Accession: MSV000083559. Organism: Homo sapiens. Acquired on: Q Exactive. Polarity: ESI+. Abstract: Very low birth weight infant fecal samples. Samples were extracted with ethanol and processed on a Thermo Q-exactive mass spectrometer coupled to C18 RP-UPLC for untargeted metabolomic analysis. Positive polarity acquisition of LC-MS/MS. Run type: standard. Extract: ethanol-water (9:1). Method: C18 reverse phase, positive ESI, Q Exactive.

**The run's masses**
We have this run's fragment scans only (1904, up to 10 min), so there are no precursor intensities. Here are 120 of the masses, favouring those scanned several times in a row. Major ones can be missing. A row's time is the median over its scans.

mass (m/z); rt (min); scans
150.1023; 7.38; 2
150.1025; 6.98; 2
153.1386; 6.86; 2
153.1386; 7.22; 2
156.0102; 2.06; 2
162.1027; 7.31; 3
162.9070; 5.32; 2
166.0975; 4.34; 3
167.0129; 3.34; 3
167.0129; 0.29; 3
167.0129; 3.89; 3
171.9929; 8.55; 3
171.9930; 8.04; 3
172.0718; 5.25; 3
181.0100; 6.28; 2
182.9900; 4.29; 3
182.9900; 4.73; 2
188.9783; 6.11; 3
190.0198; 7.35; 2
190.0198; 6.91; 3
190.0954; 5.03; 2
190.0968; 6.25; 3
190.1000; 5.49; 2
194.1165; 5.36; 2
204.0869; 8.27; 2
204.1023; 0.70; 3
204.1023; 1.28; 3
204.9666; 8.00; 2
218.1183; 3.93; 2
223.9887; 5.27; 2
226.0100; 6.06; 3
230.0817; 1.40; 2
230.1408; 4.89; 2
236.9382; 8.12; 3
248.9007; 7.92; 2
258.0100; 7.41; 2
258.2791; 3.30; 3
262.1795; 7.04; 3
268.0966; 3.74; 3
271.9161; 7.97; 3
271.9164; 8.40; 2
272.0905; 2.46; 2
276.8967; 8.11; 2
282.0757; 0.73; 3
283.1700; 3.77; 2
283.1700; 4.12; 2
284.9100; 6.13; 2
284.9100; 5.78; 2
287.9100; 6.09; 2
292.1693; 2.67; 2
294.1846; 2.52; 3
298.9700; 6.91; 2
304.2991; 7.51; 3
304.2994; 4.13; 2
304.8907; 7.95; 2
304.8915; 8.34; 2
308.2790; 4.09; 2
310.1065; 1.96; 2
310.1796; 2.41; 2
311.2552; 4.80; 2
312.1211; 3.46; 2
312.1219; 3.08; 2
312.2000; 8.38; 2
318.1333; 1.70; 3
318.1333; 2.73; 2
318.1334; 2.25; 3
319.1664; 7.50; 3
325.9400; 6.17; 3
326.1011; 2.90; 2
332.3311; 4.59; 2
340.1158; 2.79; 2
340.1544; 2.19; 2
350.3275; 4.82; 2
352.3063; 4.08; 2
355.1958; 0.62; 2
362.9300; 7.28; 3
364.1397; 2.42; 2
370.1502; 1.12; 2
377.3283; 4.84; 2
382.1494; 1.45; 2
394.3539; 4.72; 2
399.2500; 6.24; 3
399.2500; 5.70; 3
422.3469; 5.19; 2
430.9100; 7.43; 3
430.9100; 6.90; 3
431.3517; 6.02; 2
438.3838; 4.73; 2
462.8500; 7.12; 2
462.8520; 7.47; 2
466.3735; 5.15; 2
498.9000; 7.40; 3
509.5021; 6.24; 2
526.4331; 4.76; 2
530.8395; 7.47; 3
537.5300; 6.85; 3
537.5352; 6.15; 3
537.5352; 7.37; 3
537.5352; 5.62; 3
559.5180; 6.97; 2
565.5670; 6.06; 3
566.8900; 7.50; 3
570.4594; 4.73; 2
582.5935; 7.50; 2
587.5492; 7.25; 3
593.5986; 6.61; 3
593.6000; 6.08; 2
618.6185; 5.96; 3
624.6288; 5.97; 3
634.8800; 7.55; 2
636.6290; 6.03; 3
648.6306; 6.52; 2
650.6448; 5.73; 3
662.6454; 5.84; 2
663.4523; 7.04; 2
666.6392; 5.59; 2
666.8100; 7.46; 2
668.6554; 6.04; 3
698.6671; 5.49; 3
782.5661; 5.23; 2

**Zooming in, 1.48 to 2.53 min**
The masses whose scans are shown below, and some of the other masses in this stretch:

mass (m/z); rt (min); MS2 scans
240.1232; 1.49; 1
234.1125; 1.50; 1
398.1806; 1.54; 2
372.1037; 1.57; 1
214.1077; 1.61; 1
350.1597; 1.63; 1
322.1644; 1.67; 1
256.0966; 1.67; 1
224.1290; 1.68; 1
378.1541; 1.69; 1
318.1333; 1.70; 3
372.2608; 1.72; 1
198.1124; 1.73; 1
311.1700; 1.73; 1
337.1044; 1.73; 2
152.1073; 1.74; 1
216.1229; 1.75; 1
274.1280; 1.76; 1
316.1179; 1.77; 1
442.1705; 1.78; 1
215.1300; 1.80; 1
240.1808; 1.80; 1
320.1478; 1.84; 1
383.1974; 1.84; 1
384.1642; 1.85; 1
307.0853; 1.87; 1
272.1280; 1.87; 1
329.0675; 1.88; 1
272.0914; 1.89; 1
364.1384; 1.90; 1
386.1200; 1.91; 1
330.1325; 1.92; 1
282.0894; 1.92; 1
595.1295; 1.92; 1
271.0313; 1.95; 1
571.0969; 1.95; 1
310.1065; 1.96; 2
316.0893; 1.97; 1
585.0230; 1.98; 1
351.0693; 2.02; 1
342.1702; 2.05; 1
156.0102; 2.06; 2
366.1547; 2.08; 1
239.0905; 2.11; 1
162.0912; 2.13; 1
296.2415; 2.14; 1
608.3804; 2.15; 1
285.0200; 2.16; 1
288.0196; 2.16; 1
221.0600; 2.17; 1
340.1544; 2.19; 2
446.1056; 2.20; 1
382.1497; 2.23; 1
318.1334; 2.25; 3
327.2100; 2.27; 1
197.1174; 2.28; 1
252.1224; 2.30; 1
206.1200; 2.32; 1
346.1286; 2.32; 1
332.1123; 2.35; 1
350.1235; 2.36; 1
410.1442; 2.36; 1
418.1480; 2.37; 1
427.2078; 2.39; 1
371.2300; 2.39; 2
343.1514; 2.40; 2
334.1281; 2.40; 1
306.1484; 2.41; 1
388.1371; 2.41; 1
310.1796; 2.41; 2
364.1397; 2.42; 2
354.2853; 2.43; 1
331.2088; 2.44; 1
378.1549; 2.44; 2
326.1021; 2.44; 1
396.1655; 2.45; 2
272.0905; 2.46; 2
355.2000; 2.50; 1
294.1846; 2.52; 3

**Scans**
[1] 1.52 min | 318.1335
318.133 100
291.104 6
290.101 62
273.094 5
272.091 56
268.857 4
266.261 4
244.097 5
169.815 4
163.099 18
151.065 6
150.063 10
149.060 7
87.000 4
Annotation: Likely formula C17H19NO5 ([M+H]+, ion C17H20NO5+). A better scan would help confirm this. Confidence 0.82.
Assigned peaks:
  318.133 C17H20NO5+ (precursor)
  290.101 C15H16NO5+ (C2H4 lost)
  272.091 C15H14NO4+ (C2H6O lost)
  244.097 C14H14NO3+ (C3H6O2 lost)
  163.099 C10H13NO+•
  149.060 C9H9O2+

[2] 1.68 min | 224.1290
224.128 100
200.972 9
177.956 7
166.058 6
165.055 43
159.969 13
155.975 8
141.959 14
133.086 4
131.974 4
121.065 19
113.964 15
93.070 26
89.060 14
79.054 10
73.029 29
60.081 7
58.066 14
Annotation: The ion is C12H18NO3+. Confidence 0.99.
Assigned peaks:
  224.128 C12H18NO3+ (precursor)
  165.055 C9H9O3+ (C3H9N lost)
  121.065 C8H9O+
  93.070 C7H9+
  79.054 C6H7+
  73.029 C3H5O2+
  60.081 C3H10N+
  58.066 C3H8N+

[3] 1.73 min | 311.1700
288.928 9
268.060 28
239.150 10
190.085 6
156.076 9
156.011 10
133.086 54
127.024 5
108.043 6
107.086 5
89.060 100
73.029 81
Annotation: Tentatively O=COCCOCCOCCOCCOCCOCCO or a related isomer (C13H26O8, [M+H]+). Confidence 0.52.
Candidates for C13H26O8 [M+H]+, with the chance of each:
  40% O=COCCOCCOCCOCCOCCOCCO
  3% O=C(O)CCOCCOCCOCCOCCOCCO
  57% none of these
Assigned peaks:
  239.150 C10H23O6+ (C3H4O2 lost)
  133.086 C6H13O3+
  107.086 C8H11+
  89.060 C4H9O2+
  73.029 C3H5O2+

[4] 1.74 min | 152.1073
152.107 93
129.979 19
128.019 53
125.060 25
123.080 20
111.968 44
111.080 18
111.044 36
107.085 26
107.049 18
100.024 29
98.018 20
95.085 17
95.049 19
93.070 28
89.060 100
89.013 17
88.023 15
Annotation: Tentative composition C9H14NO+. Much of the strong signal is not assigned to this ion.

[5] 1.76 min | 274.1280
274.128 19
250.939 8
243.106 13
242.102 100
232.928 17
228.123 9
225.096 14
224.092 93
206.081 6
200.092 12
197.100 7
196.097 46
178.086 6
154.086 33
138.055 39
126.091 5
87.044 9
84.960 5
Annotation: Likely formula C12H19NO6 ([M+H]+, ion C12H20NO6+). Confidence 0.87.
Assigned peaks:
  274.128 C12H20NO6+ (precursor)
  242.102 C11H16NO5+ (CH4O lost)
  228.123 C11H18NO4+ (CH2O2 lost)
  224.092 C11H14NO4+
  206.081 C11H12NO3+
  200.092 C9H14NO4+ (C3H6O2 lost)
  196.097 C10H14NO3+ (C2H6O3 lost)
  178.086 C10H12NO2+
  154.086 C8H12NO2+
  138.055 C7H8NO2+
  126.091 C7H12NO+
  87.044 C4H7O2+

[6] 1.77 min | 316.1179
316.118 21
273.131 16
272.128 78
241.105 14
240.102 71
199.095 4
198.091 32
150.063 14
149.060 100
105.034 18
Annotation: Likely formula C17H17NO5 ([M+H]+, ion C17H18NO5+). Confidence 0.89.
Assigned peaks:
  316.118 C17H18NO5+ (precursor)
  272.128 C16H18NO3+ (CO2 lost)
  240.102 C15H14NO2+ (C2H4O3 lost)
  198.091 C13H12NO+
  149.060 C9H9O2+
  105.034 C7H5O+

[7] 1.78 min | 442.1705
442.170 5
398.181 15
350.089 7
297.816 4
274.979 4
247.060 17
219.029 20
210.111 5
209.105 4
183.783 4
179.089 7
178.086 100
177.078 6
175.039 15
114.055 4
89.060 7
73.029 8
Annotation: Losses from the precursor: CO2 to 398.181. By mass alone: 89.060 C4H9O2+, 73.029 C3H5O2+.

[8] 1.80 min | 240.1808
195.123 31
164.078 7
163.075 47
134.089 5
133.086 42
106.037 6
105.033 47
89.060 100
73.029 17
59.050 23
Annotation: Tentative composition C10H26NO5+. Confidence 0.68.
Candidates for C10H22O5 [M+NH4]+, with the chance of each:
  26% 3,6,9,12-Tetraoxatetradecan-1-ol, CCOCCOCCOCCOCCO
  5% Tetraglyme, COCCOCCOCCOCCOC
  69% none of these
Assigned peaks:
  195.123 C8H19O5+ (C2H7N lost)
  89.060 C4H9O2+
  73.029 C3H5O2+
  59.050 C3H7O+

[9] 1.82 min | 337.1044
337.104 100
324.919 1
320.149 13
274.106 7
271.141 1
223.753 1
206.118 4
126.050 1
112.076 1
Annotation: The ion is C18H18NaO5+. Another ion of the same compound would help confirm this.

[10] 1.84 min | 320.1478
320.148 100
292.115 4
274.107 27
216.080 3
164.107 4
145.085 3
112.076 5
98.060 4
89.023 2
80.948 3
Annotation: Likely formula C17H21NO5 ([M+H]+, ion C17H22NO5+). A better scan would help confirm this. Confidence 0.76.
Assigned peaks:
  320.148 C17H22NO5+ (precursor)
  274.107 C15H16NO4+ (C2H6O lost)
  216.080 C16H10N+
  164.107 C10H14NO+
  145.085 C7H13O3+
  112.076 C6H10NO+
  98.060 C5H8NO+
  89.023 C3H5O3+

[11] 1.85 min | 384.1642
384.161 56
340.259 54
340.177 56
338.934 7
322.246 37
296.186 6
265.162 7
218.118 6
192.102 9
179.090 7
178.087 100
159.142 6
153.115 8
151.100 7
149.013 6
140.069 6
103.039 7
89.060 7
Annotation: By mass alone: 103.039 C4H7O3+, 89.060 C4H9O2+.

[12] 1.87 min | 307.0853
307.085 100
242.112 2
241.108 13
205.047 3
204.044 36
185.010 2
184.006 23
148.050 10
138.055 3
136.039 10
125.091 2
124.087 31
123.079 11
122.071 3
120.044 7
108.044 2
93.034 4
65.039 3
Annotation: [M+H]+ of C13H14N4O3S, probably Cc1cc(C)nc(NS(=O)(=O)c2ccc(NC=O)cc2)n1. Confidence 0.73. Likely class: Benzene and substituted derivatives.
Candidates for C13H14N4O3S [M+H]+, with the chance of each:
  73% Cc1cc(C)nc(NS(=O)(=O)c2ccc(NC=O)cc2)n1
  27% none of these
Assigned peaks:
  307.085 C13H15N4O3S+ (precursor)
  241.108 C13H13N4O+ (H2O2S lost)
  204.044 C6H10N3O3S+
  184.006 C7H6NO3S+ (*S(=O)(=O)c1ccc(NC=O)cc1)
  148.050 C7H6N3O+
  138.055 C7H8NO2+
  136.039 C7H6NO2+
  124.087 C6H10N3+ (*Nc1nc(C)cc(C)n1)
  123.079 C6H9N3+•
  122.071 C6H8N3+ (*Nc1nc(C)cc(C)n1)
  120.044 C7H6NO+ (*c1ccc(NC=O)cc1)
  108.044 C6H6NO+
  93.034 C6H5O+
  65.039 C5H5+

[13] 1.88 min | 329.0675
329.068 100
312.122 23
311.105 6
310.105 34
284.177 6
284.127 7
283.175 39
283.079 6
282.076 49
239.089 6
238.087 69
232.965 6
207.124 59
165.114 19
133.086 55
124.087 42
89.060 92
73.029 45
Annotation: Elutes with scan 12, and the two masses fit one molecule, C13H14N4O3S, as [M+H]+ there and [M+Na]+ here. That would make the ion C13H14N4NaO3S+.

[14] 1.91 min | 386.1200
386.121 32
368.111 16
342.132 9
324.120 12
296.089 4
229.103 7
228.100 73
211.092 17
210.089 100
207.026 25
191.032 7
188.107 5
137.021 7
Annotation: Likely formula C18H21NO7 ([M+Na]+, ion C18H21NNaO7+). Confidence 0.71.
Assigned peaks:
  386.121 C18H21NNaO7+ (precursor)
  368.111 C18H19NNaO6+ (H2O lost)
  342.132 C17H21NNaO5+ (CO2 lost)
  324.120 C17H19NNaO4+ (CH2O3 lost)
  296.089 C15H15NNaO4+ (C3H6O3 lost)
  228.100 C12H15NNaO2+
  210.089 C12H13NNaO+
  207.026 C8H8NaO5+
  191.032 C8H8NaO4+
  188.107 C12H14NO+
  137.021 C5H6NaO3+

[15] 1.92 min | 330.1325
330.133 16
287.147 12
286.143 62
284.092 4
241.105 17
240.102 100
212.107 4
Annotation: Likely formula C18H19NO5 ([M+H]+, ion C18H20NO5+). Confidence 0.74.
Assigned peaks:
  330.133 C18H20NO5+ (precursor)
  286.143 C17H20NO3+ (CO2 lost)
  284.092 C16H14NO4+ (C2H6O lost)
  240.102 C15H14NO2+ (C3H6O3 lost)
  212.107 C14H14NO+

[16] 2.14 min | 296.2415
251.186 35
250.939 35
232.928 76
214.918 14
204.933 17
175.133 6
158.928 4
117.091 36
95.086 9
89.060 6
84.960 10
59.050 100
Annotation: Likely formula C14H30O5 ([M+NH4]+, ion C14H34NO5+). Confidence 0.75.
Candidates for C14H30O5 [M+NH4]+, with the chance of each:
  39% CCOCC(C)OCC(C)OCC(C)OCC(C)O
  23% 2-[2-[2-(2-ethoxypropoxy)propoxy]propoxy]propan-1-ol, CCOC(C)COC(C)COC(C)COC(C)CO
  38% none of these
Assigned peaks:
  251.186 C12H27O5+ (C2H7N lost)
  117.091 C6H13O2+
  95.086 C7H11+
  89.060 C4H9O2+
  59.050 C3H7O+

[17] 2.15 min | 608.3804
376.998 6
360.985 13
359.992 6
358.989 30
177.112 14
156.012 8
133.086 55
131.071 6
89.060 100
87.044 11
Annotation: Likely HO-PEG13-OH, OCCOCCOCCOCCOCCOCCOCCOCCOCCOCCOCCOCCOCCO or a close isomer (C26H54O14, [M+NH4]+). Confidence 0.82.
Candidates for C26H54O14 [M+NH4]+, with the chance of each:
  49% HO-PEG13-OH, OCCOCCOCCOCCOCCOCCOCCOCCOCCOCCOCCOCCOCCO
  51% none of these
Assigned peaks:
  177.112 C8H17O4+
  133.086 C6H13O3+
  131.071 C6H11O3+
  89.060 C4H9O2+
  87.044 C4H7O2+

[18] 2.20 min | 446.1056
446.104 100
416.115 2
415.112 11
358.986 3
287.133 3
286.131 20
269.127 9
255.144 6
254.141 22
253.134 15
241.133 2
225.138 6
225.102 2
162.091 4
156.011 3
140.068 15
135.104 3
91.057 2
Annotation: Not annotated.

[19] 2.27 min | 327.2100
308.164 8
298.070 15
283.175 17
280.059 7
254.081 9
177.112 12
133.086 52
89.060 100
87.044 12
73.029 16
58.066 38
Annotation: By mass alone: 89.060 C4H9O2+, 87.044 C4H7O2+, 73.029 C3H5O2+, 58.066 C3H8N+.

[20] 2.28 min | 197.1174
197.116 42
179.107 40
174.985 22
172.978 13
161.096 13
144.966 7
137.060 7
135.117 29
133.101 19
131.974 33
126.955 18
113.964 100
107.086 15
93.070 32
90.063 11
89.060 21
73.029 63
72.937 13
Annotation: The ion is C11H17O3+. Confidence 1.00.
Assigned peaks:
  197.116 C11H17O3+ (precursor)
  179.107 C11H15O2+ (H2O lost)
  161.096 C11H13O+ (2 H2O lost)
  137.060 C8H9O2+ (C3H8O lost)
  135.117 C10H15+ (CH2O3 lost)
  133.101 C10H13+ (CH2O2 + H2O lost)
  107.086 C8H11+ (C3H6O3 lost)
  93.070 C7H9+
  73.029 C3H5O2+

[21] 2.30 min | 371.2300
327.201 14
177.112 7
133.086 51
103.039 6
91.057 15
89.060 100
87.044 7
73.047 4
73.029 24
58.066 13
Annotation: [M+H]+ of C16H34O9; best candidate, uncertain: Octaethylene glycol, OCCOCCOCCOCCOCCOCCOCCOCCO. Confidence 0.64.
Candidates for C16H34O9 [M+H]+, with the chance of each:
  64% Octaethylene glycol, OCCOCCOCCOCCOCCOCCOCCOCCO
  36% none of these
Assigned peaks:
  327.201 C14H31O8+ (C2H4O lost)
  177.112 C8H17O4+
  133.086 C6H13O3+
  103.039 C4H7O3+
  89.060 C4H9O2+
  87.044 C4H7O2+
  73.029 C3H5O2+

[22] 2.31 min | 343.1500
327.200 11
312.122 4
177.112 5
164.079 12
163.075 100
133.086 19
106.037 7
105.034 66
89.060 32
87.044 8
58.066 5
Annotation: By mass alone: 89.060 C4H9O2+, 87.044 C4H7O2+. Tentative formulas, best first: C15H23N2O7+, score 0.31.

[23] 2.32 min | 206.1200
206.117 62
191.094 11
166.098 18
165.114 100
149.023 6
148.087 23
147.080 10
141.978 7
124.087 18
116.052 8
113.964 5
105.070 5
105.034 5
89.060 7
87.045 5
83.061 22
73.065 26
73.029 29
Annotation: By mass alone: 89.060 C4H9O2+, 73.065 C4H9O+, 73.029 C3H5O2+.

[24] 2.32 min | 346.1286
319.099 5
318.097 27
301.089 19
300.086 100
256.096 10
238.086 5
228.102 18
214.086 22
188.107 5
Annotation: Likely formula C18H19NO6 ([M+H]+, ion C18H20NO6+). A better scan would help confirm this. Confidence 0.89.
Assigned peaks:
  318.097 C16H16NO6+ (C2H4 lost)
  300.086 C16H14NO5+ (C2H6O lost)
  256.096 C15H14NO3+ (C3H6O3 lost)
  238.086 C15H12NO2+
  228.102 C14H14NO2+
  214.086 C13H12NO2+
  188.107 C12H14NO+

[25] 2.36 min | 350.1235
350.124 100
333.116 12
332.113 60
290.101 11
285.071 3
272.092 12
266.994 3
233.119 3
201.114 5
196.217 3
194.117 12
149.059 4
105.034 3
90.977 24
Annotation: Losses from the precursor: H2O to 332.113, C2H4O2 to 290.101.

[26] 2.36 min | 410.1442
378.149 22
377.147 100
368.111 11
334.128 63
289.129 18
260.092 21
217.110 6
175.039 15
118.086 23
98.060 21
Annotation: By mass alone: 118.086 C5H12NO2+. Tentative formulas, best first: C19H24NO9+, score 0.38.

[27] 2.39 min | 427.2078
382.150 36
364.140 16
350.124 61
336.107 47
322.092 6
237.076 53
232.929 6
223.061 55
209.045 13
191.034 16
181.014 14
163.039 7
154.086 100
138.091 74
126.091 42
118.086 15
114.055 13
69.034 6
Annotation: Losses from the precursor: C2H7N to 382.150. By mass alone: 118.086 C5H12NO2+, 114.055 C5H8NO2+, 69.034 C4H5O+. Tentative formulas, best first: C20H31N2O8+, score 0.27.

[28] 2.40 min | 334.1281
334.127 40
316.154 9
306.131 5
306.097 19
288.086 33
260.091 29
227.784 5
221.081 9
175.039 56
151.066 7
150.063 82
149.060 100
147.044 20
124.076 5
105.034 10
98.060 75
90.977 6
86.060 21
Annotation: Likely formula C17H19NO6 ([M+H]+, ion C17H20NO6+). Confidence 0.90.
Assigned peaks:
  334.127 C17H20NO6+ (precursor)
  306.097 C15H16NO6+ (C2H4 lost)
  288.086 C15H14NO5+ (C2H6O lost)
  260.091 C14H14NO4+ (C3H6O2 lost)
  221.081 C12H13O4+
  175.039 C10H7O3+
  149.060 C9H9O2+
  147.044 C9H7O2+
  124.076 C7H10NO+
  105.034 C7H5O+
  98.060 C5H8NO+
  86.060 C4H8NO+

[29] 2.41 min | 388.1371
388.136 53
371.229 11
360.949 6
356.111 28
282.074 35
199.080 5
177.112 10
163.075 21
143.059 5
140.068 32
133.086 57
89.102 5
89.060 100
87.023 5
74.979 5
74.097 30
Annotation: Losses from the precursor: CH4O to 356.111. By mass alone: 89.060 C4H9O2+, 74.097 C4H12N+. Tentative formulas, best first: C18H23NNaO7+, score 0.30.

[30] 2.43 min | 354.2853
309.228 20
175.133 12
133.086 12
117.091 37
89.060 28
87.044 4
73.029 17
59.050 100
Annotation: Likely formula C17H36O6 ([M+NH4]+, ion C17H40NO6+). A better scan would help confirm this. Confidence 0.90.
Candidates for C17H36O6 [M+NH4]+, with the chance of each:
  41% CCOCC(C)OCC(C)OCC(C)OCC(C)OCC(C)O
  27% CCOC(C)COC(C)COC(C)COC(C)COC(C)CO
  32% none of these
Assigned peaks:
  309.228 C15H33O6+ (C2H7N lost)
  175.133 C9H19O3+
  133.086 C6H13O3+
  117.091 C6H13O2+
  89.060 C4H9O2+
  87.044 C4H7O2+
  73.029 C3H5O2+
  59.050 C3H7O+

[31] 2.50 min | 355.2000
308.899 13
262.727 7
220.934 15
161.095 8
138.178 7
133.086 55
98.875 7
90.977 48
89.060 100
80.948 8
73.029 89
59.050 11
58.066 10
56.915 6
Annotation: By mass alone: 89.060 C4H9O2+, 73.029 C3H5O2+, 59.050 C3H7O+, 58.066 C3H8N+.

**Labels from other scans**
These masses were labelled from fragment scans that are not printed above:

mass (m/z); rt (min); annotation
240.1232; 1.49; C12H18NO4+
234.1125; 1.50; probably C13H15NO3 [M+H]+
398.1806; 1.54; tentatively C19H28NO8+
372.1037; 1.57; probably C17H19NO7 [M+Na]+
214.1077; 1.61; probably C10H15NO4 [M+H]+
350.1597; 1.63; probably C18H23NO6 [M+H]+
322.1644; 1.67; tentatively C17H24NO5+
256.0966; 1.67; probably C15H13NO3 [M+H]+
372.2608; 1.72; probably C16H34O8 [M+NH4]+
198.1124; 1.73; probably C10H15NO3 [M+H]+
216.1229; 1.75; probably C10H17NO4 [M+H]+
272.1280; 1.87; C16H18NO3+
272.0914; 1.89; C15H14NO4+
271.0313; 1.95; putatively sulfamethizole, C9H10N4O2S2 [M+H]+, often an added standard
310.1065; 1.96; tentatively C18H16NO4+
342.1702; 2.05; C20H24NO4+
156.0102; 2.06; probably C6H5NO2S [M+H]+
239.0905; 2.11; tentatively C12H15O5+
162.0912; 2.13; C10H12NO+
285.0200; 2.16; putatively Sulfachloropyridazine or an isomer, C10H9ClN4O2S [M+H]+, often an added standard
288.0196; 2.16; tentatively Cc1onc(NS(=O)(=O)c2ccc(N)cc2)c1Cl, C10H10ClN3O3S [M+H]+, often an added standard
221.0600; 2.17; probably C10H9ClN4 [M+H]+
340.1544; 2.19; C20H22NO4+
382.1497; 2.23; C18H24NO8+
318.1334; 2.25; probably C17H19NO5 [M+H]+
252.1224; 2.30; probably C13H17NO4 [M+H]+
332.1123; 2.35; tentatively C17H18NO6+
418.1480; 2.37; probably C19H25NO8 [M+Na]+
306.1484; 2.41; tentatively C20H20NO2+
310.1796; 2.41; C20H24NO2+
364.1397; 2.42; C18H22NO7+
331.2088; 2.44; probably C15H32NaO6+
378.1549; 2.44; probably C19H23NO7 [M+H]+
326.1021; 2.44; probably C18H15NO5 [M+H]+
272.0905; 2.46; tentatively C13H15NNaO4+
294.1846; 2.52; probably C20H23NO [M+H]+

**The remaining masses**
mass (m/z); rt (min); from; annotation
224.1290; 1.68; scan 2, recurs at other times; C12H18NO3+ (perhaps background, or a peak's tail)
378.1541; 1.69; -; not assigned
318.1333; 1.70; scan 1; probably C17H19NO5 [M+H]+
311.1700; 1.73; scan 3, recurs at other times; tentatively O=COCCOCCOCCOCCOCCOCCO or an isomer, C13H26O8 [M+H]+, usually a lab contaminant (perhaps background, or a peak's tail)
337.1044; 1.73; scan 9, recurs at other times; probably C18H18NaO5+ (perhaps background, or a peak's tail)
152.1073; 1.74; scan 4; tentatively C9H14NO+ (the spectrum may be mixed)
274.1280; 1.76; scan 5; probably C12H19NO6 [M+H]+
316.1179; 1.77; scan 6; probably C17H17NO5 [M+H]+
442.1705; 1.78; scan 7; not assigned
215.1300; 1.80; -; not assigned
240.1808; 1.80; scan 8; tentatively C10H26NO5+
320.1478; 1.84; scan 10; probably C17H21NO5 [M+H]+
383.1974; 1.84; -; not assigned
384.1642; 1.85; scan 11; not assigned
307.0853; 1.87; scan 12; likely Cc1cc(C)nc(NS(=O)(=O)c2ccc(NC=O)cc2)n1, C13H14N4O3S [M+H]+
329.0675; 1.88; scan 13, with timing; probably [M+Na]+ of the molecule that gives 307.0853 (likely Cc1cc(C)nc(NS(=O)(=O)c2ccc(NC=O)cc2)n1)
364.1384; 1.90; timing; probably [M+H]+ of the molecule that gives 386.1200 (C18H21NO7)
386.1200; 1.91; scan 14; probably C18H21NO7 [M+Na]+
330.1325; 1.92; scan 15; probably C18H19NO5 [M+H]+
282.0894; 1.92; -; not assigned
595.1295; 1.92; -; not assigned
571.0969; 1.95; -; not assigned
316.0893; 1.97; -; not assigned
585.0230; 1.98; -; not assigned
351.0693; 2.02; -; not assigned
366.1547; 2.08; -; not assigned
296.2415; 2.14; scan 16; probably C14H30O5 [M+NH4]+
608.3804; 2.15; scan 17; likely HO-PEG13-OH or an isomer, C26H54O14 [M+NH4]+, usually a lab contaminant
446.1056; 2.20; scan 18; not assigned
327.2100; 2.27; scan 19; not assigned
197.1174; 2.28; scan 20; C11H17O3+
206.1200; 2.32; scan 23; not assigned
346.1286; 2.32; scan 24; probably C18H19NO6 [M+H]+
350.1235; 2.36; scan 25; not assigned
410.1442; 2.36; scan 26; not assigned
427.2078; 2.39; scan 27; not assigned
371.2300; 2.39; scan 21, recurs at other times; tentatively Octaethylene glycol, C16H34O9 [M+H]+, usually a lab contaminant (perhaps background, or a peak's tail)
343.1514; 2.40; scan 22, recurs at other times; not assigned (perhaps background, or a peak's tail)
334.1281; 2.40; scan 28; probably C17H19NO6 [M+H]+
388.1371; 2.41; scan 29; not assigned
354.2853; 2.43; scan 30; probably C17H36O6 [M+NH4]+
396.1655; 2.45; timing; probably [M+H]+ of the molecule that gives 418.1480 (C19H25NO8)
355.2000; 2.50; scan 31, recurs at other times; not assigned (perhaps background, or a peak's tail)

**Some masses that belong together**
- At 1.87 min, 2 masses probably come from one molecule, likely Cc1cc(C)nc(NS(=O)(=O)c2ccc(NC=O)cc2)n1 (C13H14N4O3S): 307.0853 [M+H]+ and 329.0675 [M+Na]+.
- At 1.91 min, 2 masses probably come from one molecule, C18H21NO7: 386.1200 [M+Na]+ and 364.1384 [M+H]+.
- At 2.37 min, 2 masses probably come from one molecule, C19H25NO8: 418.1480 [M+Na]+ and 396.1655 [M+H]+.